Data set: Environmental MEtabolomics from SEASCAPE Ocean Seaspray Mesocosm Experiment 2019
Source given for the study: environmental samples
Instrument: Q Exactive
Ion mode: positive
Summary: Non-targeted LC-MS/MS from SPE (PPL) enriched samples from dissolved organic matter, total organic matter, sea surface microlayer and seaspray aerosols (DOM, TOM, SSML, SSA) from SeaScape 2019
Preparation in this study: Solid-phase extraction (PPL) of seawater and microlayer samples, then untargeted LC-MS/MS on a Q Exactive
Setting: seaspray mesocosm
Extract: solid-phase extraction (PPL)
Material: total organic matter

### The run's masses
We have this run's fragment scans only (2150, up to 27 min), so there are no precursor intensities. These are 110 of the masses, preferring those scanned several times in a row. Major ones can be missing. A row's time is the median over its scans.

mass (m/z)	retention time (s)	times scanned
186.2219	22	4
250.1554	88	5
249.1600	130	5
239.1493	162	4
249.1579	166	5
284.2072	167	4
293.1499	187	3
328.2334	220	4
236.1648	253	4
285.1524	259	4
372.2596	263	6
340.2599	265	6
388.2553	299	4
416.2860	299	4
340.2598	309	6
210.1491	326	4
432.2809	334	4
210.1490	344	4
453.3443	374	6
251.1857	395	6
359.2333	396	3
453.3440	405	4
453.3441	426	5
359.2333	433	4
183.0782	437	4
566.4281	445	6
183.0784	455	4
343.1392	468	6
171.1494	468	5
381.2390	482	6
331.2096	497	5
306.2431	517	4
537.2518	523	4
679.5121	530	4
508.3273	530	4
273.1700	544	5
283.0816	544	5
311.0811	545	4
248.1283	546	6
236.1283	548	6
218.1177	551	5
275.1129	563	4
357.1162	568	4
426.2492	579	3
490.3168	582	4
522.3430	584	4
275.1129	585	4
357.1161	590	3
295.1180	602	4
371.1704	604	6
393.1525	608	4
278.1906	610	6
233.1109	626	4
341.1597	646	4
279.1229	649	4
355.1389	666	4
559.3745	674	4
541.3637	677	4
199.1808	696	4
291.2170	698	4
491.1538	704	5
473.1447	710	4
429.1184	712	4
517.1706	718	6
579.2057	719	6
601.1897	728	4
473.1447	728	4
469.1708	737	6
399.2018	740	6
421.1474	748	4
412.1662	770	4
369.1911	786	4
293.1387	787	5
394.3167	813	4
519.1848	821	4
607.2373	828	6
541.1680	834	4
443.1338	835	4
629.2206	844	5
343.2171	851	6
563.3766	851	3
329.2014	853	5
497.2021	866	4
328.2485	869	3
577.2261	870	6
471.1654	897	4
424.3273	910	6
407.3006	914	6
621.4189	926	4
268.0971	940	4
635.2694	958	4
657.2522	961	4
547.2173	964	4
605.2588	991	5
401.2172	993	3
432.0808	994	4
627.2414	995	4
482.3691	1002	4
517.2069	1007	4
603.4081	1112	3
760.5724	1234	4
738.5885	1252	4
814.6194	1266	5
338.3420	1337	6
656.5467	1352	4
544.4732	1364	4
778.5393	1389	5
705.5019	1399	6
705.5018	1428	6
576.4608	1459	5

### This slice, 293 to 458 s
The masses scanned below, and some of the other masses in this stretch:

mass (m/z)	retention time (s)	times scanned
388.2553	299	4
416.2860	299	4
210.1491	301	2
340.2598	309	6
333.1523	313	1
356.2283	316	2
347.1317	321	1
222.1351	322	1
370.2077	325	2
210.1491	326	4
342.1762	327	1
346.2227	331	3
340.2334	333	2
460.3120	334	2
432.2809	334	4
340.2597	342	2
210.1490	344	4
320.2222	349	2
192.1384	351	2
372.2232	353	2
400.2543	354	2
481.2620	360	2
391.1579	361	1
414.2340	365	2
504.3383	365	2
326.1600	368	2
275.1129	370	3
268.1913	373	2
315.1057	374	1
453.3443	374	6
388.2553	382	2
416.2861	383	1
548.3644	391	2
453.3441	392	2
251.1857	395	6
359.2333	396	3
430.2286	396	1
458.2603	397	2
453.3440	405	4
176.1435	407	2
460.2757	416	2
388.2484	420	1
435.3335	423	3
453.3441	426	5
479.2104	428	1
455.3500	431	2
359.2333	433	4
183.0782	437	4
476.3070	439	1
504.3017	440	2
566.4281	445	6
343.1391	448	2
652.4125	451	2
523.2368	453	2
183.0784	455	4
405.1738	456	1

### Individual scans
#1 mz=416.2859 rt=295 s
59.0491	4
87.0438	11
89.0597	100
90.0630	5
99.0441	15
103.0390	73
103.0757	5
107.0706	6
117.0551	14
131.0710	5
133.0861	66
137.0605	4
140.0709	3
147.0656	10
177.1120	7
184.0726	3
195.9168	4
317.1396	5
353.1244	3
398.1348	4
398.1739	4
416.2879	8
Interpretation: C18H42NO9+; most likely C18H38O9 as [M+NH4]+. No structure assigned. Likely class: Organooxygen compounds.
Annotated peaks: 59.0491 C3H7O+; 87.0438 C4H7O2+; 89.0597 C4H9O2+; 99.0441 C5H7O2+; 103.0390 C4H7O3+; 103.0757 C5H11O2+; 107.0706 C4H11O3+; 117.0551 C5H9O3+; 131.0710 C6H11O3+; 133.0861 C6H13O3+; 137.0605 C8H9O2+; 147.0656 C6H11O4+; 177.1120 C8H17O4+; 416.2879 C18H42NO9+ (precursor)

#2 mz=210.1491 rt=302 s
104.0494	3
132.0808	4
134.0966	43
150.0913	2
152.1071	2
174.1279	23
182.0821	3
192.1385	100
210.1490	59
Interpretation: [M+H]+ of C12H19NO2, probably 1-[N-(2-hydroxypropyl)anilino]propan-2-ol, CC(O)CN(CC(C)O)c1ccccc1.
Ranked candidates for C12H19NO2 [M+H]+: 1-[N-(2-hydroxypropyl)anilino]propan-2-ol, CC(O)CN(CC(C)O)c1ccccc1, p=71%; 1-[2-(2-hydroxypropylamino)phenyl]propan-2-ol, CC(O)CNc1ccccc1CC(C)O, p=4%; something else, p=25%
Annotated peaks: 134.0966 C9H12N+ loss of C3H8O2; 174.1279 C12H16N+ loss of 2 H2O; 192.1385 C12H18NO+ loss of H2O; 210.1490 C12H20NO2+ (precursor)

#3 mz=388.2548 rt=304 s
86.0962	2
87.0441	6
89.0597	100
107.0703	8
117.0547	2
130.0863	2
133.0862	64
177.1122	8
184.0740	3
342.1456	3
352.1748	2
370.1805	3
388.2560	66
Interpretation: [M+NH4]+ of C16H34O9, probably Octaethylene glycol, OCCOCCOCCOCCOCCOCCOCCOCCO. Likely class: Organooxygen compounds.
Ranked candidates for C16H34O9 [M+NH4]+: Octaethylene glycol, OCCOCCOCCOCCOCCOCCOCCOCCO, p=90%; something else, p=10%
Annotated peaks: 87.0441 C4H7O2+; 89.0597 C4H9O2+ from *CCOCCO; 107.0703 C4H11O3+ from *OCCOCCO; 133.0862 C6H13O3+ from *CCOCCOCCO; 177.1122 C8H17O4+ from *CCOCCOCCOCCO; 388.2560 C16H38NO9+ (precursor)

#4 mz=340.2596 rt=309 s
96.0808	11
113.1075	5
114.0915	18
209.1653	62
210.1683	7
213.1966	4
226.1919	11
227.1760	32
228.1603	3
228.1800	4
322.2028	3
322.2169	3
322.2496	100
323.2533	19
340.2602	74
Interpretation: The ion is C18H34N3O3+. Likely class: Lactams.
Annotated peaks: 96.0808 C6H10N+; 113.1075 C6H13N2+; 114.0915 C6H12NO+; 209.1653 C12H21N2O+; 226.1919 C12H24N3O+; 227.1760 C12H23N2O2+; 322.2496 C18H32N3O2+ loss of H2O; 340.2602 C18H34N3O3+ (precursor)

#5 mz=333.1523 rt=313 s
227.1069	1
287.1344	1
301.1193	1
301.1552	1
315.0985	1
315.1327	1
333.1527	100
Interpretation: The ion is C13H26NaO8+. Another ion of the same compound would help confirm this.

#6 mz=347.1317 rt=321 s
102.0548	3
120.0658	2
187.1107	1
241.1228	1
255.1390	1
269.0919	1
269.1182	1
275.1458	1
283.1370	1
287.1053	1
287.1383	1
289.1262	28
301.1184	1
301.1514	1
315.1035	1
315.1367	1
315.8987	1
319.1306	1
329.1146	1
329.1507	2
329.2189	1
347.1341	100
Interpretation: By mass alone: 120.0658 C4H10NO3+, 102.0548 C4H8NO2+. Formula: undetermined. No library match.

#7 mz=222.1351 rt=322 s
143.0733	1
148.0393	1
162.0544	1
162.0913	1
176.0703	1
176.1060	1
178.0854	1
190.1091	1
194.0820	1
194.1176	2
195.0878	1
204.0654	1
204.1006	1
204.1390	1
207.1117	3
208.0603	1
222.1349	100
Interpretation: Tentative composition C10H16N5O+. This scan alone may not settle the call.

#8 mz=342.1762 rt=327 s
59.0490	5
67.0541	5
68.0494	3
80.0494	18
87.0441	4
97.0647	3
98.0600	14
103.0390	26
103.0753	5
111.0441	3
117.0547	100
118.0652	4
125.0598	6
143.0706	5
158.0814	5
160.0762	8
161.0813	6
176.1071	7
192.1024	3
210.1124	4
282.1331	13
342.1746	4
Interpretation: Tentative composition C13H28NO9+.
Ranked candidates for C13H24O9 [M+NH4]+: COC(=O)COCCOCCOCCOCCOCC(=O)O, p=27%; something else, p=73%
Annotated peaks: 59.0490 C3H7O+; 67.0541 C5H7+; 103.0390 C4H7O3+; 103.0753 C5H11O2+; 117.0547 C5H9O3+; 125.0598 C7H9O2+; 143.0706 C7H11O3+; 158.0814 C7H12NO3+; 160.0762 C10H10NO+; 161.0813 C7H13O4+; 176.1071 C11H14NO+; 342.1746 C13H28NO9+ (precursor)

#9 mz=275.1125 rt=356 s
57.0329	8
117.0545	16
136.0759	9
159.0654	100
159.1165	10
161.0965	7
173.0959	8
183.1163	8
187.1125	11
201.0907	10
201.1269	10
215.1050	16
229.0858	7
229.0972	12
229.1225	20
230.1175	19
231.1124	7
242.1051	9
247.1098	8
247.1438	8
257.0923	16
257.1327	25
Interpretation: Tentative composition C12H19O7+.

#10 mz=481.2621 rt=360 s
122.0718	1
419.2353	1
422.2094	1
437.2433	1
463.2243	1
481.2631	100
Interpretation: Tentative composition C20H42NaO11+. This scan alone may not settle the call.

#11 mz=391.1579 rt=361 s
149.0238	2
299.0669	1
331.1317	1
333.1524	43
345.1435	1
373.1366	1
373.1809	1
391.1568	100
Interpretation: C15H28NaO10+; most likely C15H28O10 as [M+Na]+. No structure assigned. This scan alone may not settle the call.
Ranked candidates for C15H28O10 [M+Na]+: COC(=O)COCCOCCOCCOCCOCCOCC(=O)O, p=39%; something else, p=61%
Annotated peaks: 149.0238 C8H5O3+; 333.1524 C13H26NaO8+ loss of C2H2O2; 391.1568 C15H28NaO10+ (precursor)

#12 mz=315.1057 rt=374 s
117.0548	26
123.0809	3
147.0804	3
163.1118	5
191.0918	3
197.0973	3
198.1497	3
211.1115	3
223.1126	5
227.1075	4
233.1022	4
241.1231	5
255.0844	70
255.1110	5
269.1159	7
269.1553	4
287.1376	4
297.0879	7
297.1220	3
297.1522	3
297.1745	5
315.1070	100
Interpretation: Mass differences fit C2H4O2 to 255.0844. By mass alone: 163.1118 C11H15O+, 117.0548 C5H9O3+. Tentative formulas, best first: C18H19O3S+ 0.08. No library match.

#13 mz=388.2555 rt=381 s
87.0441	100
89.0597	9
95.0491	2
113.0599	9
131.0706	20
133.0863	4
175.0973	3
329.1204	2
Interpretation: Tentatively Octaethylene glycol, OCCOCCOCCOCCOCCOCCOCCOCCO or a related isomer (C16H34O9, [M+NH4]+).
Ranked candidates for C16H34O9 [M+NH4]+: Octaethylene glycol, OCCOCCOCCOCCOCCOCCOCCOCCO, p=32%; something else, p=68%
Annotated peaks: 87.0441 C4H7O2+; 89.0597 C4H9O2+; 113.0599 C6H9O2+; 131.0706 C6H11O3+

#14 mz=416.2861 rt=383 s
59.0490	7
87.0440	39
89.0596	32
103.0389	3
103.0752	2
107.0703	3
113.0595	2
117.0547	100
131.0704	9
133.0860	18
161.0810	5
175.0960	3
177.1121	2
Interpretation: C18H42NO9+; most likely C18H38O9 as [M+NH4]+. No structure assigned.
Annotated peaks: 59.0490 C3H7O+; 87.0440 C4H7O2+; 89.0596 C4H9O2+; 117.0547 C5H9O3+; 131.0704 C6H11O3+; 133.0860 C6H13O3+; 161.0810 C7H13O4+

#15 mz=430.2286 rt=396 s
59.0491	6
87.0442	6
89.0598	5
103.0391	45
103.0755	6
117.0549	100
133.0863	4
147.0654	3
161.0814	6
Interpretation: [M+NH4]+ of C17H32O11, probably COC(=O)COCCOCCOCCOCCOCCOCCOCC(=O)O.
Ranked candidates for C17H32O11 [M+NH4]+: COC(=O)COCCOCCOCCOCCOCCOCCOCC(=O)O, p=74%; something else, p=26%
Annotated peaks: 59.0491 C3H7O+; 87.0442 C4H7O2+; 89.0598 C4H9O2+; 103.0391 C4H7O3+; 103.0755 C5H11O2+; 117.0549 C5H9O3+ from *CCOCC(=O)OC; 133.0863 C6H13O3+; 161.0814 C7H13O4+ from *CCOCCOCC(=O)OC

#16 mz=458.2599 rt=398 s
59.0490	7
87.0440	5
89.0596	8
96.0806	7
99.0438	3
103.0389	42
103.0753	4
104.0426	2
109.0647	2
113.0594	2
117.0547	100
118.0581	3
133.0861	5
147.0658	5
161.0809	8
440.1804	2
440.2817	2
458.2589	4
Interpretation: Tentatively COC(=O)CCOCCOCCOCCOCCOCCOCCOCC(=O)OC or a related isomer (C19H36O11, [M+NH4]+). Likely class: Carboxylic acids and derivatives.
Ranked candidates: COC(=O)CCOCCOCCOCCOCCOCCOCCOCC(=O)OC as [M+NH4]+, p=34%; NOCCOCCOCCOCCOCCOCCOCCOCCOCCC(=O)O as [M+H]+, p=16%; COC(=O)CCOCCOCCOCCOCCOCCOCCOCCC(=O)O as [M+NH4]+, p=3%; something else, p=47%
Annotated peaks: 59.0490 C3H7O+; 87.0440 C4H7O2+; 89.0596 C4H9O2+; 103.0389 C4H7O3+; 103.0753 C5H11O2+; 117.0547 C5H9O3+; 133.0861 C6H13O3+; 147.0658 C6H11O4+; 161.0809 C7H13O4+; 458.2589 C19H40NO11+ (precursor)

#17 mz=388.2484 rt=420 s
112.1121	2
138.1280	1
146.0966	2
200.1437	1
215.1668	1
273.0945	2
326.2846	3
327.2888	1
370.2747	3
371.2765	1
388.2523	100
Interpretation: By mass alone: 146.0966 C10H12N+, 138.1280 C9H16N+, 112.1121 C7H14N+. Formula: undetermined. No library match.

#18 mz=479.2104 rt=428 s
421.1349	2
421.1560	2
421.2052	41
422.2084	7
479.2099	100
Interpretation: Tentatively COC(=O)COCCOCCOCCOCCOCCOCCOCCOCC(=O)O (C19H36O12, [M+Na]+).
Ranked candidates for C19H36O12 [M+Na]+: COC(=O)COCCOCCOCCOCCOCCOCCOCCOCC(=O)O, p=66%; something else, p=34%
Annotated peaks: 421.2052 C17H34NaO10+ loss of C2H2O2; 479.2099 C19H36NaO12+ (precursor)

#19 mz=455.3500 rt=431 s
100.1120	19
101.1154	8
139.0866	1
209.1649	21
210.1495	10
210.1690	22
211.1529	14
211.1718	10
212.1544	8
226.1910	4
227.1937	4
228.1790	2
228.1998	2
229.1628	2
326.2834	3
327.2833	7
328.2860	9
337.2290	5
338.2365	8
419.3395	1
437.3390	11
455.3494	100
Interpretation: Mass differences fit H2O to 437.3390. By mass alone: 139.0866 C7H11N2O+, 100.1120 C6H14N+. Formula: undetermined. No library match.

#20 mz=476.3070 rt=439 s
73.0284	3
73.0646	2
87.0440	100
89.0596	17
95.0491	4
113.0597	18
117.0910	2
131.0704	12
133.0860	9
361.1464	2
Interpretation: [M+NH4]+ of C20H42O11, probably decaethylene glycol, OCCOCCOCCOCCOCCOCCOCCOCCOCCOCCO. Likely class: Organooxygen compounds.
Ranked candidates for C20H42O11 [M+NH4]+: decaethylene glycol, OCCOCCOCCOCCOCCOCCOCCOCCOCCOCCO, p=72%; COC(COCCOCCOCCOCCOCCOCCOCCOCCO)OC, p=3%; something else, p=25%
Annotated peaks: 87.0440 C4H7O2+; 89.0596 C4H9O2+ from *CCOCCO; 95.0491 C6H7O+; 113.0597 C6H9O2+; 131.0704 C6H11O3+; 133.0860 C6H13O3+ from *CCOCCOCCO

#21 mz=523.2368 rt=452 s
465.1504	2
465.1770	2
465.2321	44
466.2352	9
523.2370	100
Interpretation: Tentative composition C21H40NaO13+.
Ranked candidates for C21H40O13 [M+Na]+: COC(=O)COCCOCCOCCOCCOCCOCCOCCOCCOCC(=O)O, p=46%; something else, p=54%

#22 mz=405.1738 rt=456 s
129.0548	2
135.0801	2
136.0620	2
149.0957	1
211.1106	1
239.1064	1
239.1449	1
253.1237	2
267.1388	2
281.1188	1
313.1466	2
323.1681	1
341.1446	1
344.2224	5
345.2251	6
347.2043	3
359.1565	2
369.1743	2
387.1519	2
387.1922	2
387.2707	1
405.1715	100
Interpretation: Tentative composition C16H30NaO10+. Another ion of the same compound would help confirm this.

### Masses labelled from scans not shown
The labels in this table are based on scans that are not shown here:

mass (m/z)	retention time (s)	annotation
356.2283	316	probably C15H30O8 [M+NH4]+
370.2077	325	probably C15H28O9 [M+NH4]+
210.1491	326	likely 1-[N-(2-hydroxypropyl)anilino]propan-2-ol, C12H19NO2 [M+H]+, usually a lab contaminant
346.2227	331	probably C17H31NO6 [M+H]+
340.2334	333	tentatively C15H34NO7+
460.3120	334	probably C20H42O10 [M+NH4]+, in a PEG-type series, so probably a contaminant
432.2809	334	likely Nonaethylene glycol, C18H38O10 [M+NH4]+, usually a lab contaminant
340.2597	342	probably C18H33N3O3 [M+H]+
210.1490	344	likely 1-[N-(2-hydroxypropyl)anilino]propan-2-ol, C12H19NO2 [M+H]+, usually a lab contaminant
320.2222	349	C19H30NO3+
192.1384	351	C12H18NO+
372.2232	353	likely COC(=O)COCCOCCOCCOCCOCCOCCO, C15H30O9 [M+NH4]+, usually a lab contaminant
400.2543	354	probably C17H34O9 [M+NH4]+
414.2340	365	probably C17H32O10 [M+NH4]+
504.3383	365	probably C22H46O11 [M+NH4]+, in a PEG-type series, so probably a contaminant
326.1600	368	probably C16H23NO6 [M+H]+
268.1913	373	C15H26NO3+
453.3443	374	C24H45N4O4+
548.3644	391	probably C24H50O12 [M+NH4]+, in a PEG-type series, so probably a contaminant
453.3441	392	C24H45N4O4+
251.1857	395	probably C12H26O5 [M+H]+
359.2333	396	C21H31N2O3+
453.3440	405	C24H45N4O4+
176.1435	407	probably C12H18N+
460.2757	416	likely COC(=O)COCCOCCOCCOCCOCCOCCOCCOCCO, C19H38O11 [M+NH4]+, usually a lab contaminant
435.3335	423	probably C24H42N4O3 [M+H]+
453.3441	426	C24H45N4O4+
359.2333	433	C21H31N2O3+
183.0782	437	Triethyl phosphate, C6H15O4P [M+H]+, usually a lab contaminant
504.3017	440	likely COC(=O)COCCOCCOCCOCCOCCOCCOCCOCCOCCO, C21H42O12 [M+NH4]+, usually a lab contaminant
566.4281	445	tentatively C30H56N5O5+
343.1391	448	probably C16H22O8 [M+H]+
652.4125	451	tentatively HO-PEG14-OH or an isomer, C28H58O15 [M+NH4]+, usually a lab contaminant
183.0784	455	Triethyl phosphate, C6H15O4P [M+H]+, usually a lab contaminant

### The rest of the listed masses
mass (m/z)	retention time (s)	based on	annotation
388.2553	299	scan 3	likely Octaethylene glycol, C16H34O9 [M+NH4]+, usually a lab contaminant
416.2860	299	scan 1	probably C18H38O9 [M+NH4]+, in a PEG-type series, so probably a contaminant
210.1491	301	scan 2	likely 1-[N-(2-hydroxypropyl)anilino]propan-2-ol, C12H19NO2 [M+H]+, usually a lab contaminant
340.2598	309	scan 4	C18H34N3O3+
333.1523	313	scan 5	probably C13H26NaO8+
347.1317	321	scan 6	unknown
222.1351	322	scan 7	tentatively C10H16N5O+
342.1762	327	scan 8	tentatively C13H28NO9+
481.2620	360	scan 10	tentatively C20H42NaO11+
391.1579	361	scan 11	probably C15H28O10 [M+Na]+
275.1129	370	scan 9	tentatively C12H19O7+
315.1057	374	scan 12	unknown
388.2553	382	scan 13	tentatively Octaethylene glycol or an isomer, C16H34O9 [M+NH4]+, usually a lab contaminant
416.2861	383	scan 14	probably C18H38O9 [M+NH4]+, in a PEG-type series, so probably a contaminant
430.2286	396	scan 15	likely COC(=O)COCCOCCOCCOCCOCCOCCOCC(=O)O, C17H32O11 [M+NH4]+, usually a lab contaminant
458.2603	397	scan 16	tentatively COC(=O)CCOCCOCCOCCOCCOCCOCCOCC(=O)OC or an isomer, C19H36O11 [M+NH4]+, usually a lab contaminant
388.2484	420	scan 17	unknown
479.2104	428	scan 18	tentatively COC(=O)COCCOCCOCCOCCOCCOCCOCCOCC(=O)O, C19H36O12 [M+Na]+, usually a lab contaminant
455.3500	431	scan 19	unknown
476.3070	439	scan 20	likely decaethylene glycol, C20H42O11 [M+NH4]+, usually a lab contaminant
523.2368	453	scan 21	tentatively C21H40NaO13+, in a PEG-type series, so probably a contaminant
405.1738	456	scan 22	tentatively C16H30NaO10+